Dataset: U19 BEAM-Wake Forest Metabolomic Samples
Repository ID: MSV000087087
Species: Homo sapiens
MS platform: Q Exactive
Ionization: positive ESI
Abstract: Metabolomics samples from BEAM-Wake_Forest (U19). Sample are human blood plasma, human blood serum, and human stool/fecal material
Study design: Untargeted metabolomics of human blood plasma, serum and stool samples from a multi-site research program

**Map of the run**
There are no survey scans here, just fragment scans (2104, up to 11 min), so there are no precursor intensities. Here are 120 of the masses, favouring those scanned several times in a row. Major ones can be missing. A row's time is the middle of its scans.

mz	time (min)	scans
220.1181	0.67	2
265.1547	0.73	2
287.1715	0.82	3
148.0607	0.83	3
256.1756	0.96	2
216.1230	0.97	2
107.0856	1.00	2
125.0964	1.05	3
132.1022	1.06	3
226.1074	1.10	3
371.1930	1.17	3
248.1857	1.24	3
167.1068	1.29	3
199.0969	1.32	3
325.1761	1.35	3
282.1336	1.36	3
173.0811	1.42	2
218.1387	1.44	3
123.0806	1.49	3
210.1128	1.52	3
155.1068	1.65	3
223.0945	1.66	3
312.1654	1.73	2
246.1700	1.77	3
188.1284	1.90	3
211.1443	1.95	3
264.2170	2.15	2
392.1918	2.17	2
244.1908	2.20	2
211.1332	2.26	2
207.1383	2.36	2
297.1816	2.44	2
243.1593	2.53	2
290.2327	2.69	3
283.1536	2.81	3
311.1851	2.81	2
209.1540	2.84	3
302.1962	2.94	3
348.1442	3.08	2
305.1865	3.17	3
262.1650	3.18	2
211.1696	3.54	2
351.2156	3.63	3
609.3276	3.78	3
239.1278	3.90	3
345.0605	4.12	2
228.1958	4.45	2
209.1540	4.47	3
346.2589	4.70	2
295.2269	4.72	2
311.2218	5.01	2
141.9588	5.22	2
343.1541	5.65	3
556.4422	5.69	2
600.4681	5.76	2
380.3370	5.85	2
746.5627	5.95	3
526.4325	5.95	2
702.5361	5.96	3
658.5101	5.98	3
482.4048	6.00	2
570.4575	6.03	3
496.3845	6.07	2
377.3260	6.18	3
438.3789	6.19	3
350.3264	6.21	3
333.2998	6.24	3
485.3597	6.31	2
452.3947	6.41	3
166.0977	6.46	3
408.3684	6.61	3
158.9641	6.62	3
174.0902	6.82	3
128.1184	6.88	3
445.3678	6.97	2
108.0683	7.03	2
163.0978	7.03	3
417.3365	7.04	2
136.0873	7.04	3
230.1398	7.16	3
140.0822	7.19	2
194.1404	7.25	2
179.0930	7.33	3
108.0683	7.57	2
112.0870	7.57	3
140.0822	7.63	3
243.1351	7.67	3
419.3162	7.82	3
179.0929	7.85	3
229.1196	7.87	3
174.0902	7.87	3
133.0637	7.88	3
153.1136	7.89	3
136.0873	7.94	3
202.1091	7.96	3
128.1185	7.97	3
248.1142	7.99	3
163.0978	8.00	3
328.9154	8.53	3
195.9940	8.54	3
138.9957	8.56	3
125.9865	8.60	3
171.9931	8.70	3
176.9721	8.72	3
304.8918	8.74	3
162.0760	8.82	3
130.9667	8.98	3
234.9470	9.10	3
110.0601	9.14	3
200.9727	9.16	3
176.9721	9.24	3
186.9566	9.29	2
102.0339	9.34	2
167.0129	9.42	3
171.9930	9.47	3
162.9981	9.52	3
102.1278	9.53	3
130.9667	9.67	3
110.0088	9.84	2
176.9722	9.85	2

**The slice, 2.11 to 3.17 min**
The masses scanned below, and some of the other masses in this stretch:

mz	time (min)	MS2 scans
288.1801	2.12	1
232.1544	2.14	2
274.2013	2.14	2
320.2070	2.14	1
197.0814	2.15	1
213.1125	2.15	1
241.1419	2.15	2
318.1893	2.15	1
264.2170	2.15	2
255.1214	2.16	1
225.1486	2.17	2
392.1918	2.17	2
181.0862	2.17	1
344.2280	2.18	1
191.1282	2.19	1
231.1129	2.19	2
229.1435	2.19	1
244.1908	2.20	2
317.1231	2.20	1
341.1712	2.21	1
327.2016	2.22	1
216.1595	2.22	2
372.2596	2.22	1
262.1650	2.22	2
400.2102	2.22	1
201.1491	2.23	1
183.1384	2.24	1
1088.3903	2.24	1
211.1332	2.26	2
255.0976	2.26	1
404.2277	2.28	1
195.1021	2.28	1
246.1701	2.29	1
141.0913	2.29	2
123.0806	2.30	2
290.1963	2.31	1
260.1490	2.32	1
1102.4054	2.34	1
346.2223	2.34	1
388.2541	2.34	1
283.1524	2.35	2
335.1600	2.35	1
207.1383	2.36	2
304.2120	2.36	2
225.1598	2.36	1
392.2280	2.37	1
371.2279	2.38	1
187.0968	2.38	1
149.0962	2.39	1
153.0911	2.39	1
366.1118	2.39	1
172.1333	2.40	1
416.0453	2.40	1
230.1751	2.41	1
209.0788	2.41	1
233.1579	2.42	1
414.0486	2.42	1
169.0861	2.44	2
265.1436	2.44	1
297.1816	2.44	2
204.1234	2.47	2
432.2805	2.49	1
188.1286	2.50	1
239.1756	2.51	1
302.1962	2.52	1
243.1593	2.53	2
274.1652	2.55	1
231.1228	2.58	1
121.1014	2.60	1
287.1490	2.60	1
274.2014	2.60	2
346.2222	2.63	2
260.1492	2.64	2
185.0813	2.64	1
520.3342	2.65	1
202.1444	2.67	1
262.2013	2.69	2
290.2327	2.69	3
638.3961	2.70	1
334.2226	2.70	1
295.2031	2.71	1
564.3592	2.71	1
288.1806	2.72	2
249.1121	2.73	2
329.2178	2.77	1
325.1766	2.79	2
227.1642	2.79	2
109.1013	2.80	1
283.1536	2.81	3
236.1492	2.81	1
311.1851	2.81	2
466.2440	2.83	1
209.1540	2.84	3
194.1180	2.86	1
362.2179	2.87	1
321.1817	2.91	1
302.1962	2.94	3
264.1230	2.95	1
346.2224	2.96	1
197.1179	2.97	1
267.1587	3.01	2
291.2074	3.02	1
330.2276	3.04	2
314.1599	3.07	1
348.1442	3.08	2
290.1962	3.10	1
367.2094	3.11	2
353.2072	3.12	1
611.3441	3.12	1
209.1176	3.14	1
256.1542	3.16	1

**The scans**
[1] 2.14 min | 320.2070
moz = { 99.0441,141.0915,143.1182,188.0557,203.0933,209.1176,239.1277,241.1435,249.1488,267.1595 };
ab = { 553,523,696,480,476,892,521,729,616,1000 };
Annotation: Tentative composition C15H30NO6+. (p = 0.78).
Assigned peaks:
- 267.1595 C15H23O4+ (loss of 2 H2O + NH3)
- 249.1488 C15H21O3+
- 241.1435 C13H21O4+
- 239.1277 C13H19O4+
- 209.1176 C12H17O3+
- 141.0915 C8H13O2+
- 99.0441 C5H7O2+

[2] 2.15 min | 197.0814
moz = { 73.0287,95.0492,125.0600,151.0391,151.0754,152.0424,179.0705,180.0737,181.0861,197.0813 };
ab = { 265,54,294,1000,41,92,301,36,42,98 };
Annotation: [M+H]+ of C10H12O4; best candidate, uncertain: beta-Hydroxypropiovanillone, COc1cc(C(=O)CCO)ccc1O. (p = 0.56). Class: Organooxygen compounds.
Assigned peaks:
- 197.0813 precursor
- 179.0705 C10H11O3+ (loss of H2O)
- 151.0754 C9H11O2+ (loss of CH2O2)
- 151.0391 C8H7O3+ (loss of C2H6O)
- 125.0600 C7H9O2+ (loss of C3H4O2)
- 95.0492 C6H7O+
- 73.0287 C3H5O2+
Structure candidates for C10H12O4 [M+H]+, most likely first:
- beta-Hydroxypropiovanillone, COc1cc(C(=O)CCO)ccc1O (56%)
- 3-hydroxy-1-(3-hydroxy-4-methoxyphenyl)propan-1-one, COc1ccc(C(=O)CCO)cc1O (3%)
- other (41%)

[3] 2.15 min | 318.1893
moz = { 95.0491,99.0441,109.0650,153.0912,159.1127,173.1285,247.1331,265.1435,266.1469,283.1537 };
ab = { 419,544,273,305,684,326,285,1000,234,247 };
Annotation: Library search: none. No confident formula. By mass alone: 173.1285 C8H17N2O2+, 159.1127 C7H15N2O2+, 109.0650 C7H9O+, 99.0441 C5H7O2+, 95.0491 C6H7O+.

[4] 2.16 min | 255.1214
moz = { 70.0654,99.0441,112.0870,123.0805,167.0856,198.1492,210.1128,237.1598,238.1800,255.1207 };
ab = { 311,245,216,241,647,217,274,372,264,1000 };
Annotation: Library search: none. No confident formula. By mass alone: 123.0805 C8H11O+, 112.0870 C5H10N3+, 99.0441 C5H7O2+, 70.0654 C4H8N+. Possible markers: 70.0654 (proline immonium).

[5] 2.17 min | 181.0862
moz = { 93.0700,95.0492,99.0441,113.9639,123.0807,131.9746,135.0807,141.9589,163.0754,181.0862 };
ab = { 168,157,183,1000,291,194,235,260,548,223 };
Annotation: The ion is C10H13O3+. (p = 0.99).
Assigned peaks:
- 181.0862 precursor
- 163.0754 C10H11O2+ (loss of H2O)
- 135.0807 C9H11O+ (loss of CH2O2)
- 123.0807 C8H11O+ (loss of C2H2O2)
- 99.0441 C5H7O2+ (loss of C5H6O)
- 95.0492 C6H7O+ (loss of C4H6O2)
- 93.0700 C7H9+ (loss of C3H4O3)

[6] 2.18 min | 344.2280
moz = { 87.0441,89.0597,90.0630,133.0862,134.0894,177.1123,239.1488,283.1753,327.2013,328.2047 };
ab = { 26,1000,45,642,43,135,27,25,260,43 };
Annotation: [M+NH4]+ of C14H30O8: heptaethylene glycol, OCCOCCOCCOCCOCCOCCOCCO, or an isomer much like it. (p = 0.98). Class: Organooxygen compounds.
Assigned peaks:
- 327.2013 C14H31O8+ (loss of NH3)
- 177.1123 C8H17O4+
- 133.0862 C6H13O3+
- 89.0597 C4H9O2+
Structure candidates for C14H30O8 [M+NH4]+, most likely first:
- heptaethylene glycol, OCCOCCOCCOCCOCCOCCOCCO (48%)
- other (52%)

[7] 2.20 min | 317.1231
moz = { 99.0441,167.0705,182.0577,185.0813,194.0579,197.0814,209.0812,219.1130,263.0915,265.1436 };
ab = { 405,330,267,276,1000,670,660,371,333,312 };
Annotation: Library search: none. No confident formula. Neutral losses: 3 H2O to 263.0915, C5H8O4 to 185.0813. By mass alone: 167.0705 C9H11O3+, 99.0441 C5H7O2+.

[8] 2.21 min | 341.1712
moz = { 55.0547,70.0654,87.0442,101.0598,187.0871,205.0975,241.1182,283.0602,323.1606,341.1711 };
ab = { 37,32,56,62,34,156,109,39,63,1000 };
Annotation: Ion C16H25N2O6+, likely [M+H]+ of C16H24N2O6; structure open. (p = 0.71).
Assigned peaks:
- 341.1711 precursor
- 323.1606 C16H23N2O5+ (loss of H2O)
- 241.1182 C11H17N2O4+
- 205.0975 C11H13N2O2+
- 187.0871 C11H11N2O+
- 101.0598 C5H9O2+
- 87.0442 C4H7O2+
- 70.0654 C4H8N+
- 55.0547 C4H7+

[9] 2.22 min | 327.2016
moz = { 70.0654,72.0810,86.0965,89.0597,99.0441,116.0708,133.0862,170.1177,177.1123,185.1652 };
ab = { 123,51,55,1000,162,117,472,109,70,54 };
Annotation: Elutes with scan 6, and together they fit one molecule, C14H30O8, as [M+NH4]+ there and [M+H]+ here. Going by this scan only: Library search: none. No confident formula. By mass alone: 170.1177 C9H16NO2+, 133.0862 C6H13O3+, 116.0708 C5H10NO2+, 99.0441 C5H7O2+, 89.0597 C4H9O2+, 86.0965 C5H12N+, 72.0810 C4H10N+, 70.0654 C4H8N+. Possible markers: 133.0862 (polyethylene glycol unit), 89.0597 (polyethylene glycol unit).

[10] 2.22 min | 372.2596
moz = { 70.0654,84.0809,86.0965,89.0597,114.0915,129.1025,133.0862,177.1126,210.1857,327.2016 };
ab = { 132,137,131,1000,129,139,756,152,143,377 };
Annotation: Ion C16H38NO8+, likely [M+NH4]+ of C16H34O8; structure open. This scan alone may not settle the call. (p = 0.80).
Assigned peaks:
- 327.2016 C14H31O8+ (loss of C2H7N)
- 210.1857 C13H24NO+
- 177.1126 C8H17O4+
- 133.0862 C6H13O3+
- 89.0597 C4H9O2+

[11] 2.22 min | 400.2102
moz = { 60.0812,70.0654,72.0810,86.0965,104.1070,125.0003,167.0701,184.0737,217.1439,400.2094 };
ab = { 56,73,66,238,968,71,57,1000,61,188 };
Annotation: Ion C16H35NO8P+, likely [M+H]+ of C16H34NO8P; structure open. (p = 0.88). Class: Glycerophospholipids.
Assigned peaks:
- 400.2094 precursor
- 217.1439 C11H21O4+
- 184.0737 C5H15NO4P+
- 167.0701 C9H11O3+
- 125.0003 C2H6O4P+
- 104.1070 C5H14NO+
- 86.0965 C5H12N+
- 72.0810 C4H10N+
- 70.0654 C4H8N+
- 60.0812 C3H10N+

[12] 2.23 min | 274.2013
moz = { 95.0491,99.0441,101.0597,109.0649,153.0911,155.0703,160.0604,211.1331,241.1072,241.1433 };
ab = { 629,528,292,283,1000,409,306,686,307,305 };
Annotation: Tentative composition C14H28NO4+. (p = 0.69).
Assigned peaks:
- 211.1331 C12H19O3+
- 160.0604 C6H10NO4+
- 109.0649 C7H9O+
- 101.0597 C5H9O2+
- 99.0441 C5H7O2+
- 95.0491 C6H7O+

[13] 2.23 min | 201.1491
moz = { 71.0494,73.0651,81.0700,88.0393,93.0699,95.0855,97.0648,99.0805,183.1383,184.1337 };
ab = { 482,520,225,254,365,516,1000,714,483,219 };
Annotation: Ion C11H21O3+, likely [M+H]+ of C11H20O3; structure open. (p = 0.85).
Assigned peaks:
- 183.1383 C11H19O2+ (loss of H2O)
- 99.0805 C6H11O+
- 97.0648 C6H9O+
- 95.0855 C7H11+
- 93.0699 C7H9+
- 81.0700 C6H9+
- 73.0651 C4H9O+
- 71.0494 C4H7O+

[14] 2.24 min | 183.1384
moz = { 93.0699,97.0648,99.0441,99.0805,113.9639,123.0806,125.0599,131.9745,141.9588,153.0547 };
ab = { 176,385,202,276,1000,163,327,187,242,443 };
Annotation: Appears at about the same time as scan 13, and together they fit one molecule, C11H20O3, as [M+H]+ there and [M+H-H2O]+ here. The ion is then C11H19O2+.

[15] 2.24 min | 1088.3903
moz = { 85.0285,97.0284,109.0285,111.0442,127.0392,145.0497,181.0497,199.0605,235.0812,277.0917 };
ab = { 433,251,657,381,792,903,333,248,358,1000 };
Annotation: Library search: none. No confident formula. By mass alone: 145.0497 C6H9O4+, 127.0392 C6H7O3+, 111.0442 C6H7O2+, 109.0285 C6H5O2+, 97.0284 C5H5O2+, 85.0285 C4H5O2+.

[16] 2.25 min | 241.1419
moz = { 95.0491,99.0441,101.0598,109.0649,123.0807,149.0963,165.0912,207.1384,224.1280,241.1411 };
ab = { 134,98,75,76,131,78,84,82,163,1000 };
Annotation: Tentative composition C11H22NaO4+. This ion alone may not settle the call. (p = 0.53).
Assigned peaks:
- 241.1411 precursor
- 149.0963 C10H13O+
- 123.0807 C8H11O+
- 109.0649 C7H9O+
- 101.0598 C5H9O2+
- 99.0441 C5H7O2+
- 95.0491 C6H7O+

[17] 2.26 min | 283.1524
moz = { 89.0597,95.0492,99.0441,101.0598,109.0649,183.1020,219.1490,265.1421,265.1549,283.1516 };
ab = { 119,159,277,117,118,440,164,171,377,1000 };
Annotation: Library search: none. No confident formula. Neutral losses: H2O to 265.1421. By mass alone: 109.0649 C7H9O+, 101.0598 C5H9O2+, 99.0441 C5H7O2+, 95.0492 C6H7O+, 89.0597 C4H9O2+. Possible markers: 89.0597 (polyethylene glycol unit).

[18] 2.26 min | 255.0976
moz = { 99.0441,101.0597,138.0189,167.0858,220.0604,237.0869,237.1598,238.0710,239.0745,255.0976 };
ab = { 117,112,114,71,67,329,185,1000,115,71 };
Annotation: The ion is C11H15N2O5+. (p = 1.00).
Assigned peaks:
- 255.0976 precursor
- 238.0710 C11H12NO5+ (loss of NH3)
- 237.0869 C11H13N2O4+ (loss of H2O)
- 220.0604 C11H10NO4+ (loss of H2O + NH3)
- 138.0189 C6H4NO3+
- 101.0597 C5H9O2+
- 99.0441 C5H7O2+

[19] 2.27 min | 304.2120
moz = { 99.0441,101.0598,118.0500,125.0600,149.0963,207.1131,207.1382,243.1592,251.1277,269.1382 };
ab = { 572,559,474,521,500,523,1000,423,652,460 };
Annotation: Tentative composition C15H30NO5+. (p = 0.59).
Assigned peaks:
- 243.1592 C13H23O4+ (loss of C2H7NO)
- 207.1382 C13H19O2+
- 149.0963 C10H13O+
- 125.0600 C7H9O2+
- 101.0598 C5H9O2+
- 99.0441 C5H7O2+

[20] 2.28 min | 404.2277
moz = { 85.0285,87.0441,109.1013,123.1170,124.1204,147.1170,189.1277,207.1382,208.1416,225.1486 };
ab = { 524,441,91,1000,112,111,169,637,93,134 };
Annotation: [M+NH4]+ of C19H30O8; a weak lead is CC(=O)C=C(O)C1=C(C)CC(OC2OC(CO)C(O)C(O)C2O)CC1(C)C or something close to it. (p = 0.51). Class: Prenol lipids.
Assigned peaks:
- 225.1486 C13H21O3+
- 207.1382 C13H19O2+
- 189.1277 C13H17O+
- 147.1170 C11H15+
- 123.1170 C9H15+
- 109.1013 C8H13+
- 87.0441 C4H7O2+
- 85.0285 C4H5O2+
Structure candidates for C19H30O8 [M+NH4]+, most likely first:
- CC(=O)C=C(O)C1=C(C)CC(OC2OC(CO)C(O)C(O)C2O)CC1(C)C (30%)
- CC(=O)C=CC12OC1(C)CC(OC1OC(CO)C(O)C(O)C1O)CC2(C)C (5%)
- Citroside A, CC(=O)C=C=C1C(C)(C)CC(O)CC1(C)OC1OC(CO)C(O)C(O)C1O (4%)
- other (61%)

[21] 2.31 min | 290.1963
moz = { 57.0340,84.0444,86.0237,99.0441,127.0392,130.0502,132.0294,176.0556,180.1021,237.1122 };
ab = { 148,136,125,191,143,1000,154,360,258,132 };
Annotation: Tentative composition C14H28NO5+. This scan alone may not settle the call. (p = 0.78).
Assigned peaks:
- 176.0556 C6H10NO5+
- 132.0294 C4H6NO4+
- 130.0502 C5H8NO3+
- 127.0392 C6H7O3+
- 99.0441 C5H7O2+
- 86.0237 C3H4NO2+
- 84.0444 C4H6NO+
- 57.0340 C3H5O+

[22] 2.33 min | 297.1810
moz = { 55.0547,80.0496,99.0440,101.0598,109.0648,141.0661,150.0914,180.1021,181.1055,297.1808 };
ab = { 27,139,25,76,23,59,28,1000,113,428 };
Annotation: The ion is C15H25N2O4+. This scan alone may not settle the call. (p = 0.95).
Assigned peaks:
- 297.1808 precursor
- 180.1021 C10H14NO2+
- 141.0661 C6H9N2O2+
- 101.0598 C5H9O2+
- 80.0496 C5H6N+

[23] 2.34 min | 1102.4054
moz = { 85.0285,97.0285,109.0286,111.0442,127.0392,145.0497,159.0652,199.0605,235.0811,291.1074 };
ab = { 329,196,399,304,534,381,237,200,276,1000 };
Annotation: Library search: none. No confident formula. By mass alone: 145.0497 C6H9O4+, 127.0392 C6H7O3+, 111.0442 C6H7O2+, 109.0286 C6H5O2+, 97.0285 C5H5O2+, 85.0285 C4H5O2+.

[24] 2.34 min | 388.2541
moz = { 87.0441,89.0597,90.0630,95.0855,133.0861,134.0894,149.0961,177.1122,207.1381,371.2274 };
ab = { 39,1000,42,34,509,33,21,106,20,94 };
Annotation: [M+NH4]+ of C16H34O9; best candidate, uncertain: Octaethylene glycol, OCCOCCOCCOCCOCCOCCOCCOCCO. (p = 0.67). Class: Organooxygen compounds.
Assigned peaks:
- 371.2274 C16H35O9+ (loss of NH3)
- 177.1122 C8H17O4+
- 133.0861 C6H13O3+
- 89.0597 C4H9O2+
Structure candidates for C16H34O9 [M+NH4]+, most likely first:
- Octaethylene glycol, OCCOCCOCCOCCOCCOCCOCCOCCO (67%)
- other (33%)

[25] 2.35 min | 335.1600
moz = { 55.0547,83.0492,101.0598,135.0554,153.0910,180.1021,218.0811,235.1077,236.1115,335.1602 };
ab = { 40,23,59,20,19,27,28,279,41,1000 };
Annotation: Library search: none. Ranked ion formulas (unconfirmed): C17H23N2O5+ 0.71. Under C17H23N2O5+: fragment formulas: 235.1077 C12H15N2O3+, 218.0811 C12H12NO3+, 180.1021 C10H14NO2+, 153.0910 C9H13O2+, 135.0554 C7H7N2O+, 101.0598 C5H9O2+, 83.0492 C5H7O+, 55.0547 C4H7+.

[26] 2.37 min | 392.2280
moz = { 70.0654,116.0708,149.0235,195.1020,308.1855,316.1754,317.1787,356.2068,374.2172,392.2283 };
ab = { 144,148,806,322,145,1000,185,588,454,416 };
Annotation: Tentative composition C18H34NO8+. (p = 0.81).
Assigned peaks:
- 392.2283 precursor
- 374.2172 C18H32NO7+ (loss of H2O)
- 356.2068 C18H30NO6+ (loss of 2 H2O)
- 316.1754 C15H26NO6+ (loss of C3H8O2)
- 308.1855 C17H26NO4+
- 195.1020 C11H15O3+
- 149.0235 C8H5O3+
- 116.0708 C5H10NO2+
- 70.0654 C4H8N+

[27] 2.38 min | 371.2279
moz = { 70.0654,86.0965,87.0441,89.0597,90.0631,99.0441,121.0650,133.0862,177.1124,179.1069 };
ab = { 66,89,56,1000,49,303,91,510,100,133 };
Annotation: Comes out with scan 24, and the two masses fit one molecule, C16H34O9, as [M+NH4]+ there and [M+H]+ here. Likely Octaethylene glycol, OCCOCCOCCOCCOCCOCCOCCOCCO (C16H34O9, [M+H]+). (p = 0.87).
Assigned peaks:
- 179.1069 C11H15O2+
- 177.1124 C8H17O4+ (*CCOCCOCCOCCO)
- 133.0862 C6H13O3+ (*CCOCCOCCO)
- 121.0650 C8H9O+
- 99.0441 C5H7O2+
- 89.0597 C4H9O2+ (*CCOCCO)
- 87.0441 C4H7O2+
Structure candidates for C16H34O9 [M+H]+, most likely first:
- Octaethylene glycol, OCCOCCOCCOCCOCCOCCOCCOCCO (87%)
- other (13%)

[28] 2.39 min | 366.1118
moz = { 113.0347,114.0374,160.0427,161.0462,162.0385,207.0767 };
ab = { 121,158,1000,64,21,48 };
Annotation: Ion C16H20N3O5S+, likely [M+H]+ of C16H19N3O5S; structure open. (p = 0.99). Class: Peptidomimetics.
Assigned peaks:
- 207.0767 C10H11N2O3+
- 160.0427 C6H10NO2S+
- 114.0374 C5H8NS+
- 113.0347 C4H5N2O2+
Structure candidates for C16H19N3O5S [M+H]+, most likely first:
- amoxicillin diketopiperazine, CC1(C)SC(C2NC(=O)C(c3ccc(O)cc3)NC2=O)NC1C(=O)O (18%)
- other (82%)

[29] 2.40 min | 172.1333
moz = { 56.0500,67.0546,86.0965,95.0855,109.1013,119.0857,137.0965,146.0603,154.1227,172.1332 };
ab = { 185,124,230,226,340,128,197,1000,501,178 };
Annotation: The ion is C9H18NO2+. (p = 0.98).
Assigned peaks:
- 172.1332 precursor
- 154.1227 C9H16NO+ (loss of H2O)
- 137.0965 C9H13O+ (loss of H2O + NH3)
- 119.0857 C9H11+ (loss of 2 H2O + NH3)
- 109.1013 C8H13+ (loss of CH5NO2)
- 95.0855 C7H11+ (loss of C2H7NO2)
- 86.0965 C5H12N+ (loss of C4H6O2)
- 67.0546 C5H7+
- 56.0500 C3H6N+

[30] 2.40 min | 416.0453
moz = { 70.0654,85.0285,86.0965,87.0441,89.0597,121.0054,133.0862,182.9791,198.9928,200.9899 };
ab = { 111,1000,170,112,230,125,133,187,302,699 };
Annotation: [M+NH4]+ of C12H19Cl3O8; a weak lead is Sucralose, OCC1OC(OC2(CCl)OC(CCl)C(O)C2O)C(O)C(O)C1Cl or something close to it. The selected precursor is its M+2 isotope peak. (p = 0.50)

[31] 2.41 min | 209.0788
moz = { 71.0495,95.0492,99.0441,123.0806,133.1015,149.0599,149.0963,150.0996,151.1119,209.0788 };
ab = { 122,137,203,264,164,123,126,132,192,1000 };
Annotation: Ion C9H14NaO4+, likely [M+Na]+ of C9H14O4; structure open. This ion alone may not settle the call. (p = 0.82).
Assigned peaks:
- 209.0788 precursor
- 149.0599 C9H9O2+
- 123.0806 C8H11O+ (loss of CH3NaO3)
- 99.0441 C5H7O2+
- 95.0492 C6H7O+
- 71.0495 C4H7O+

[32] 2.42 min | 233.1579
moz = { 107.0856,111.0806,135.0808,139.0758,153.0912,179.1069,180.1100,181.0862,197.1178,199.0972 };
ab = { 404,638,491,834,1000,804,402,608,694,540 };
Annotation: Ion C11H22NO4+, likely [M+NH4]+ of C11H18O4; structure open. The selected precursor is its M+1 isotope peak. (p = 0.92)

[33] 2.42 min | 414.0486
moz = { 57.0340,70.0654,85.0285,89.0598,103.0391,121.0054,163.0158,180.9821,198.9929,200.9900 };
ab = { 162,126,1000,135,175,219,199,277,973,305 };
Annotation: Likely Sucralose, OCC1OC(OC2(CCl)OC(CCl)C(O)C2O)C(O)C(O)C1Cl or a close isomer (C12H19Cl3O8, [M+NH4]+). (p = 0.85). Class: Organooxygen compounds.
Assigned peaks:
- 198.9929 C6H9Cl2O3+
- 180.9821 C6H7Cl2O2+
- 163.0158 C6H8ClO3+
- 121.0054 C4H6ClO2+
- 103.0391 C4H7O3+
- 89.0598 C4H9O2+
- 85.0285 C4H5O2+
- 57.0340 C3H5O+
Structure candidates for C12H19Cl3O8 [M+NH4]+, most likely first:
- Sucralose, OCC1OC(OC2(CCl)OC(CCl)C(O)C2O)C(O)C(O)C1Cl (44%)
- OCC1OC(CCl)(OC2OC(CCl)C(Cl)C(O)C2O)C(O)C1O (8%)
- OC1C(CCl)OC(OC2(CCl)OC(CCl)C(O)C2O)C(O)C1O (6%)
- OCC1(OC2OC(CCl)C(Cl)C(O)C2O)OC(CCl)C(O)C1O (5%)
- other (37%)

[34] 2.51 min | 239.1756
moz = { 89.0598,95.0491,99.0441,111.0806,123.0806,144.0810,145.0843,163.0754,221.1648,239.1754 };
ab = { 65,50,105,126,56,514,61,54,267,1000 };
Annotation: Tentative composition C13H23N2O2+. (p = 0.76).
Assigned peaks:
- 239.1754 precursor
- 221.1648 C13H21N2O+ (loss of H2O)
- 144.0810 C10H10N+
- 123.0806 C8H11O+
- 111.0806 C7H11O+
- 99.0441 C5H7O2+
- 95.0491 C6H7O+

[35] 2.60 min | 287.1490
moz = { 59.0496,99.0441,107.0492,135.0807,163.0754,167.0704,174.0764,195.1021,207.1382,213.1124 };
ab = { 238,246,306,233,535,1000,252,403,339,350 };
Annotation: Ion C14H23O6+, likely [M+H]+ of C14H22O6; structure open. (p = 0.92).
Assigned peaks:
- 213.1124 C11H17O4+ (loss of C3H6O2)
- 207.1382 C13H19O2+ (loss of CH4O4)
- 195.1021 C11H15O3+ (loss of C3H8O3)
- 167.0704 C9H11O3+
- 135.0807 C9H11O+
- 107.0492 C7H7O+
- 99.0441 C5H7O2+
- 59.0496 C3H7O+
Structure candidates for C14H22O6 [M+H]+, most likely first:
- COc1cc(CCCO)cc(OC)c1OC(CO)CO (44%)
- other (56%)

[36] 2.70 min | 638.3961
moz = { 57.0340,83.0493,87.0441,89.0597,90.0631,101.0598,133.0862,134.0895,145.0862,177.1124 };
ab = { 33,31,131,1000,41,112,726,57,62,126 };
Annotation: Ion C27H60NO15+, likely [M+NH4]+ of C27H56O15; structure open. (p = 0.96). Class: Glycerolipids.
Assigned peaks:
- 177.1124 C8H17O4+
- 145.0862 C7H13O3+
- 133.0862 C6H13O3+
- 101.0598 C5H9O2+
- 89.0597 C4H9O2+
- 87.0441 C4H7O2+
Structure candidates for C27H56O15 [M+NH4]+, most likely first:
- OCCOCCOCCOCCOCCOCCOCCOCCOCCOCCOCCOCOCCOCCO (11%)
- OCCOCCOCCOCCOCCOCCOCC(O)COCCOCCOCCOCCOCCOCCO (in silico) (10%)
- other (79%)

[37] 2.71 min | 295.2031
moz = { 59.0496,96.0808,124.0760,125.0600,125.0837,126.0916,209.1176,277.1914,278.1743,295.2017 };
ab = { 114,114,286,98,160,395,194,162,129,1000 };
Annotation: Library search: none. No confident formula. By mass alone: 126.0916 C7H12NO+, 125.0600 C7H9O2+, 124.0760 C7H10NO+, 96.0808 C6H10N+, 59.0496 C3H7O+.

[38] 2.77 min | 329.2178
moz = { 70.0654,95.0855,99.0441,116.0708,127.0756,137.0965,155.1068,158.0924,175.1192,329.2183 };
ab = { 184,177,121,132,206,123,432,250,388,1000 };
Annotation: Ion C15H29N4O4+, likely [M+H]+ of C15H28N4O4; structure open. (p = 0.95). Class: Carboxylic acids and derivatives.
Assigned peaks:
- 329.2183 precursor
- 175.1192 C6H15N4O2+
- 158.0924 C6H12N3O2+
- 155.1068 C9H15O2+
- 137.0965 C9H13O+
- 127.0756 C7H11O2+
- 116.0708 C5H10NO2+
- 99.0441 C5H7O2+
- 95.0855 C7H11+
- 70.0654 C4H8N+

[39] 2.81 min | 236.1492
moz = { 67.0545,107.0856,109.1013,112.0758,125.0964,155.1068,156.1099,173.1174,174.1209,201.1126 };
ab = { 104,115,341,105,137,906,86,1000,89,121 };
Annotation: Ion C10H22NO5+, likely [M+NH4]+ of C10H18O5; structure open. (p = 0.98).
Assigned peaks:
- 201.1126 C10H17O4+ (loss of H2O + NH3)
- 173.1174 C9H17O3+ (loss of CH5NO2)
- 155.1068 C9H15O2+
- 125.0964 C8H13O+
- 109.1013 C8H13+
- 107.0856 C8H11+
- 67.0545 C5H7+
Structure candidates for C10H18O5 [M+NH4]+, most likely first:
- 2-Hydroxydecanedioic acid, O=C(O)CCCCCCCC(O)C(=O)O (32%)
- other (68%)

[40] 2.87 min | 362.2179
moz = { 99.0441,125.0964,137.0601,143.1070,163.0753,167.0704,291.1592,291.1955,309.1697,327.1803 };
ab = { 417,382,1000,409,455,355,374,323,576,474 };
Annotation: Ion C17H32NO7+, likely [M+NH4]+ of C17H28O7; structure open. (p = 0.94).
Assigned peaks:
- 327.1803 C17H27O6+ (loss of H2O + NH3)
- 309.1697 C17H25O5+ (loss of 2 H2O + NH3)
- 291.1592 C17H23O4+
- 167.0704 C9H11O3+
- 163.0753 C10H11O2+
- 143.1070 C8H15O2+
- 137.0601 C8H9O2+
- 125.0964 C8H13O+
- 99.0441 C5H7O2+
Structure candidates for C17H28O7 [M+NH4]+, most likely first:
- Monic acid A, CC(=CC(=O)O)CC1OCC(CC2OC2C(C)C(C)O)C(O)C1O (26%)
- CC(=CC(=O)O)CC1(CC2OC2C(C)C(C)O)OCCC(O)C1O (4%)
- other (70%)

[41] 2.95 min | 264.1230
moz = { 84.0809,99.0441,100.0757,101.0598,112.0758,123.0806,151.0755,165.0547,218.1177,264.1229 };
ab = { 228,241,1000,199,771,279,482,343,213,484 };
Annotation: Ion C14H18NO4+, likely [M+H]+ of C14H17NO4; structure open. (p = 0.84).
Assigned peaks:
- 264.1229 precursor
- 218.1177 C13H16NO2+ (loss of CH2O2)
- 165.0547 C9H9O3+ (loss of C5H9NO)
- 151.0755 C9H11O2+
- 123.0806 C8H11O+
- 112.0758 C6H10NO+
- 101.0598 C5H9O2+
- 100.0757 C5H10NO+
- 99.0441 C5H7O2+
- 84.0809 C5H10N+
Structure candidates for C14H17NO4 [M+H]+, most likely first:
- CCC=CC(=O)NC(Cc1ccc(O)cc1)C(=O)O (8%)
- CC(C)=CC(=O)NC(Cc1ccc(O)cc1)C(=O)O (4%)
- other (88%)

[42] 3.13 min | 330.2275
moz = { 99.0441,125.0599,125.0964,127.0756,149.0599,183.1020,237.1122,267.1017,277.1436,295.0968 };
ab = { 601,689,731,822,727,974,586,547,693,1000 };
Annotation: Ion C17H32NO5+, likely [M+NH4]+ of C17H28O5; structure open. (p = 0.76).
Assigned peaks:
- 183.1020 C10H15O3+
- 149.0599 C9H9O2+
- 127.0756 C7H11O2+
- 125.0964 C8H13O+
- 125.0599 C7H9O2+
- 99.0441 C5H7O2+

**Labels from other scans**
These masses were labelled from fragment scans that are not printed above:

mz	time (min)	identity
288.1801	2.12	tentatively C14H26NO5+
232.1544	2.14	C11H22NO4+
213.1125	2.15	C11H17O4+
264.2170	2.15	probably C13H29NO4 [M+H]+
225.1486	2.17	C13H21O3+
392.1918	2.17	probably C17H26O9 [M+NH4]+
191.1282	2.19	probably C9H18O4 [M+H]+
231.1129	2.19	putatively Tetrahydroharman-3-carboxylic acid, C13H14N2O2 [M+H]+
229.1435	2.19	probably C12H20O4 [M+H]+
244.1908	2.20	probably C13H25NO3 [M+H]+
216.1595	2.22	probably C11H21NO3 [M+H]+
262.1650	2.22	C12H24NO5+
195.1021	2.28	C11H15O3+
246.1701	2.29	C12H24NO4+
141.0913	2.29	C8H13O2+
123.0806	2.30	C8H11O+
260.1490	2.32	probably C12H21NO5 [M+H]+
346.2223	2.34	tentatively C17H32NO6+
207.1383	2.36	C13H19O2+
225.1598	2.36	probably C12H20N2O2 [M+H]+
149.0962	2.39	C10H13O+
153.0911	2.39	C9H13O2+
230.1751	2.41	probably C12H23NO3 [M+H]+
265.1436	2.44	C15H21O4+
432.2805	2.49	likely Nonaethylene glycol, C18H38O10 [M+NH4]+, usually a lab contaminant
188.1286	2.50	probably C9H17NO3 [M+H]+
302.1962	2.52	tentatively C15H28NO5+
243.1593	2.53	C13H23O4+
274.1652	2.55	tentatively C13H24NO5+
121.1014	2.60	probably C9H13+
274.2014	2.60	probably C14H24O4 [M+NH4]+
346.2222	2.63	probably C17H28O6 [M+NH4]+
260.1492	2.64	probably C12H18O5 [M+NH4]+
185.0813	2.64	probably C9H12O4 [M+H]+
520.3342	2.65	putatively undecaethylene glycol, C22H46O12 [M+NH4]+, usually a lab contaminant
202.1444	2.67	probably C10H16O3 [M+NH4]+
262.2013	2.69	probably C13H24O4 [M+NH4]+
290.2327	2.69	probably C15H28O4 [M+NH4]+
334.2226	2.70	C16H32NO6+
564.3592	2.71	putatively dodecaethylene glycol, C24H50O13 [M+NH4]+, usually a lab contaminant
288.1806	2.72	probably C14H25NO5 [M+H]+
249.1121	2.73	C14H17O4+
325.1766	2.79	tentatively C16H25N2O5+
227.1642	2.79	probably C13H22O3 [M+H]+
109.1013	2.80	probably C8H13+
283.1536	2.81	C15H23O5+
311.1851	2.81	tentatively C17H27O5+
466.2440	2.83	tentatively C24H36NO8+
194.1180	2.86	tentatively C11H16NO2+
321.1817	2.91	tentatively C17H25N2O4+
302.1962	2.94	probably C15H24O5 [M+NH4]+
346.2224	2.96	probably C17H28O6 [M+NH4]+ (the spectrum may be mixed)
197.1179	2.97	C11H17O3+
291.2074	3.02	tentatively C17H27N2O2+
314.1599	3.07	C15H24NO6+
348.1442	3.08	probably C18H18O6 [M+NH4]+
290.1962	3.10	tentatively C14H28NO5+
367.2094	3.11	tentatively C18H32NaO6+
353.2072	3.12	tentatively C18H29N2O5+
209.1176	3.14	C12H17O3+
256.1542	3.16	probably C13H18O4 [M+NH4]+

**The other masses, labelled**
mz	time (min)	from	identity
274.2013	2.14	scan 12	tentatively C14H28NO4+
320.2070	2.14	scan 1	tentatively C15H30NO6+
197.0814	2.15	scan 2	tentatively beta-Hydroxypropiovanillone, C10H12O4 [M+H]+
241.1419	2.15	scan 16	tentatively C11H22NaO4+
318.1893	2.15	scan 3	no label
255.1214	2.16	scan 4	no label
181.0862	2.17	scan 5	C10H13O3+
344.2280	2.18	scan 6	heptaethylene glycol or an isomer, C14H30O8 [M+NH4]+, usually a lab contaminant
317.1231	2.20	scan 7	no label
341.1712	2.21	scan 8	probably C16H24N2O6 [M+H]+
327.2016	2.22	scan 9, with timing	probably [M+H]+ of the molecule that gives 344.2280 (heptaethylene glycol or an isomer), usually a lab contaminant
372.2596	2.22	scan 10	probably C16H34O8 [M+NH4]+
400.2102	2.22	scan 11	probably C16H34NO8P [M+H]+
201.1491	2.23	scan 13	probably C11H20O3 [M+H]+
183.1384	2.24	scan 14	probably C11H19O2+ (the spectrum may be mixed)
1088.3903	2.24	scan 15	no label
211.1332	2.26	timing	probably [M+H-H2O]+ of the molecule that gives 229.1435 (C12H20O4)
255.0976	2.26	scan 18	C11H15N2O5+
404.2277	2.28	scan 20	tentatively CC(=O)C=C(O)C1=C(C)CC(OC2OC(CO)C(O)C(O)C2O)CC1(C)C or an isomer, C19H30O8 [M+NH4]+
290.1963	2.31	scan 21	tentatively C14H28NO5+
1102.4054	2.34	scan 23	no label
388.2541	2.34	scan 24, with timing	probably [M+NH4]+ of the molecule that gives 371.2279 (likely Octaethylene glycol), usually a lab contaminant
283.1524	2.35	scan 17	no label
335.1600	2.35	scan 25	no label
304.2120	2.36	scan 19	tentatively C15H30NO5+
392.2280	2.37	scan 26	tentatively C18H34NO8+
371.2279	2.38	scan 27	likely Octaethylene glycol, C16H34O9 [M+H]+, usually a lab contaminant
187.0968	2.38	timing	probably [M+H]+ of the molecule that gives 209.0788 (C9H14O4)
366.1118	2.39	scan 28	probably C16H19N3O5S [M+H]+
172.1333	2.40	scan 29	C9H18NO2+
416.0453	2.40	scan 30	perhaps an isotope peak of C12H23Cl3NO8+
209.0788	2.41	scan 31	probably C9H14O4 [M+Na]+
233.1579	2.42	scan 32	perhaps an isotope peak of C11H22NO4+
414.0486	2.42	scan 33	likely Sucralose or an isomer, C12H19Cl3O8 [M+NH4]+
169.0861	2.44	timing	probably [M+H-H2O]+ of the molecule that gives 209.0788 (C9H14O4)
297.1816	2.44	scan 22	probably C15H25N2O4+
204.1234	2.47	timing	probably [M+NH4]+ of the molecule that gives 209.0788 (C9H14O4)
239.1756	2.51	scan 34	tentatively C13H23N2O2+
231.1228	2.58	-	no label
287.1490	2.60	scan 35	probably C14H22O6 [M+H]+
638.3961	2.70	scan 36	probably C27H56O15 [M+NH4]+
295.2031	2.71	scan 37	no label
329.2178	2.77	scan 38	probably C15H28N4O4 [M+H]+
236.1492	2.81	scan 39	probably C10H18O5 [M+NH4]+
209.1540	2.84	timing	probably [M+H-H2O]+ of the molecule that gives 227.1642 (C13H22O3)
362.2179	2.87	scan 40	probably C17H28O7 [M+NH4]+
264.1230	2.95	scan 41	probably C14H17NO4 [M+H]+
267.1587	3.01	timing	probably [M+H-H2O]+ of the molecule that gives 302.1962 (C15H24O5)
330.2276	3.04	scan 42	probably C17H28O5 [M+NH4]+
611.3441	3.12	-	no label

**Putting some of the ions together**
- At 2.18 min, 2 masses probably come from one molecule, heptaethylene glycol or an isomer (C14H30O8), usually a lab contaminant: 344.2280 [M+NH4]+ and 327.2016 [M+H]+.
- At 2.19 min, 2 masses probably come from one molecule, C12H20O4: 229.1435 [M+H]+ and 211.1332 [M+H-H2O]+.
- At 2.38 min, 2 masses probably come from one molecule, likely Octaethylene glycol (C16H34O9), usually a lab contaminant: 371.2279 [M+H]+ and 388.2541 [M+NH4]+.
- At 2.41 min, 4 masses probably come from one molecule, C9H14O4: 209.0788 [M+Na]+, 187.0968 [M+H]+, 204.1234 [M+NH4]+ and 169.0861 [M+H-H2O]+.
- At 2.79 min, 2 masses probably come from one molecule, C13H22O3: 227.1642 [M+H]+ and 209.1540 [M+H-H2O]+.
- At 2.94 min, 2 masses probably come from one molecule, C15H24O5: 302.1962 [M+NH4]+ and 267.1587 [M+H-H2O]+.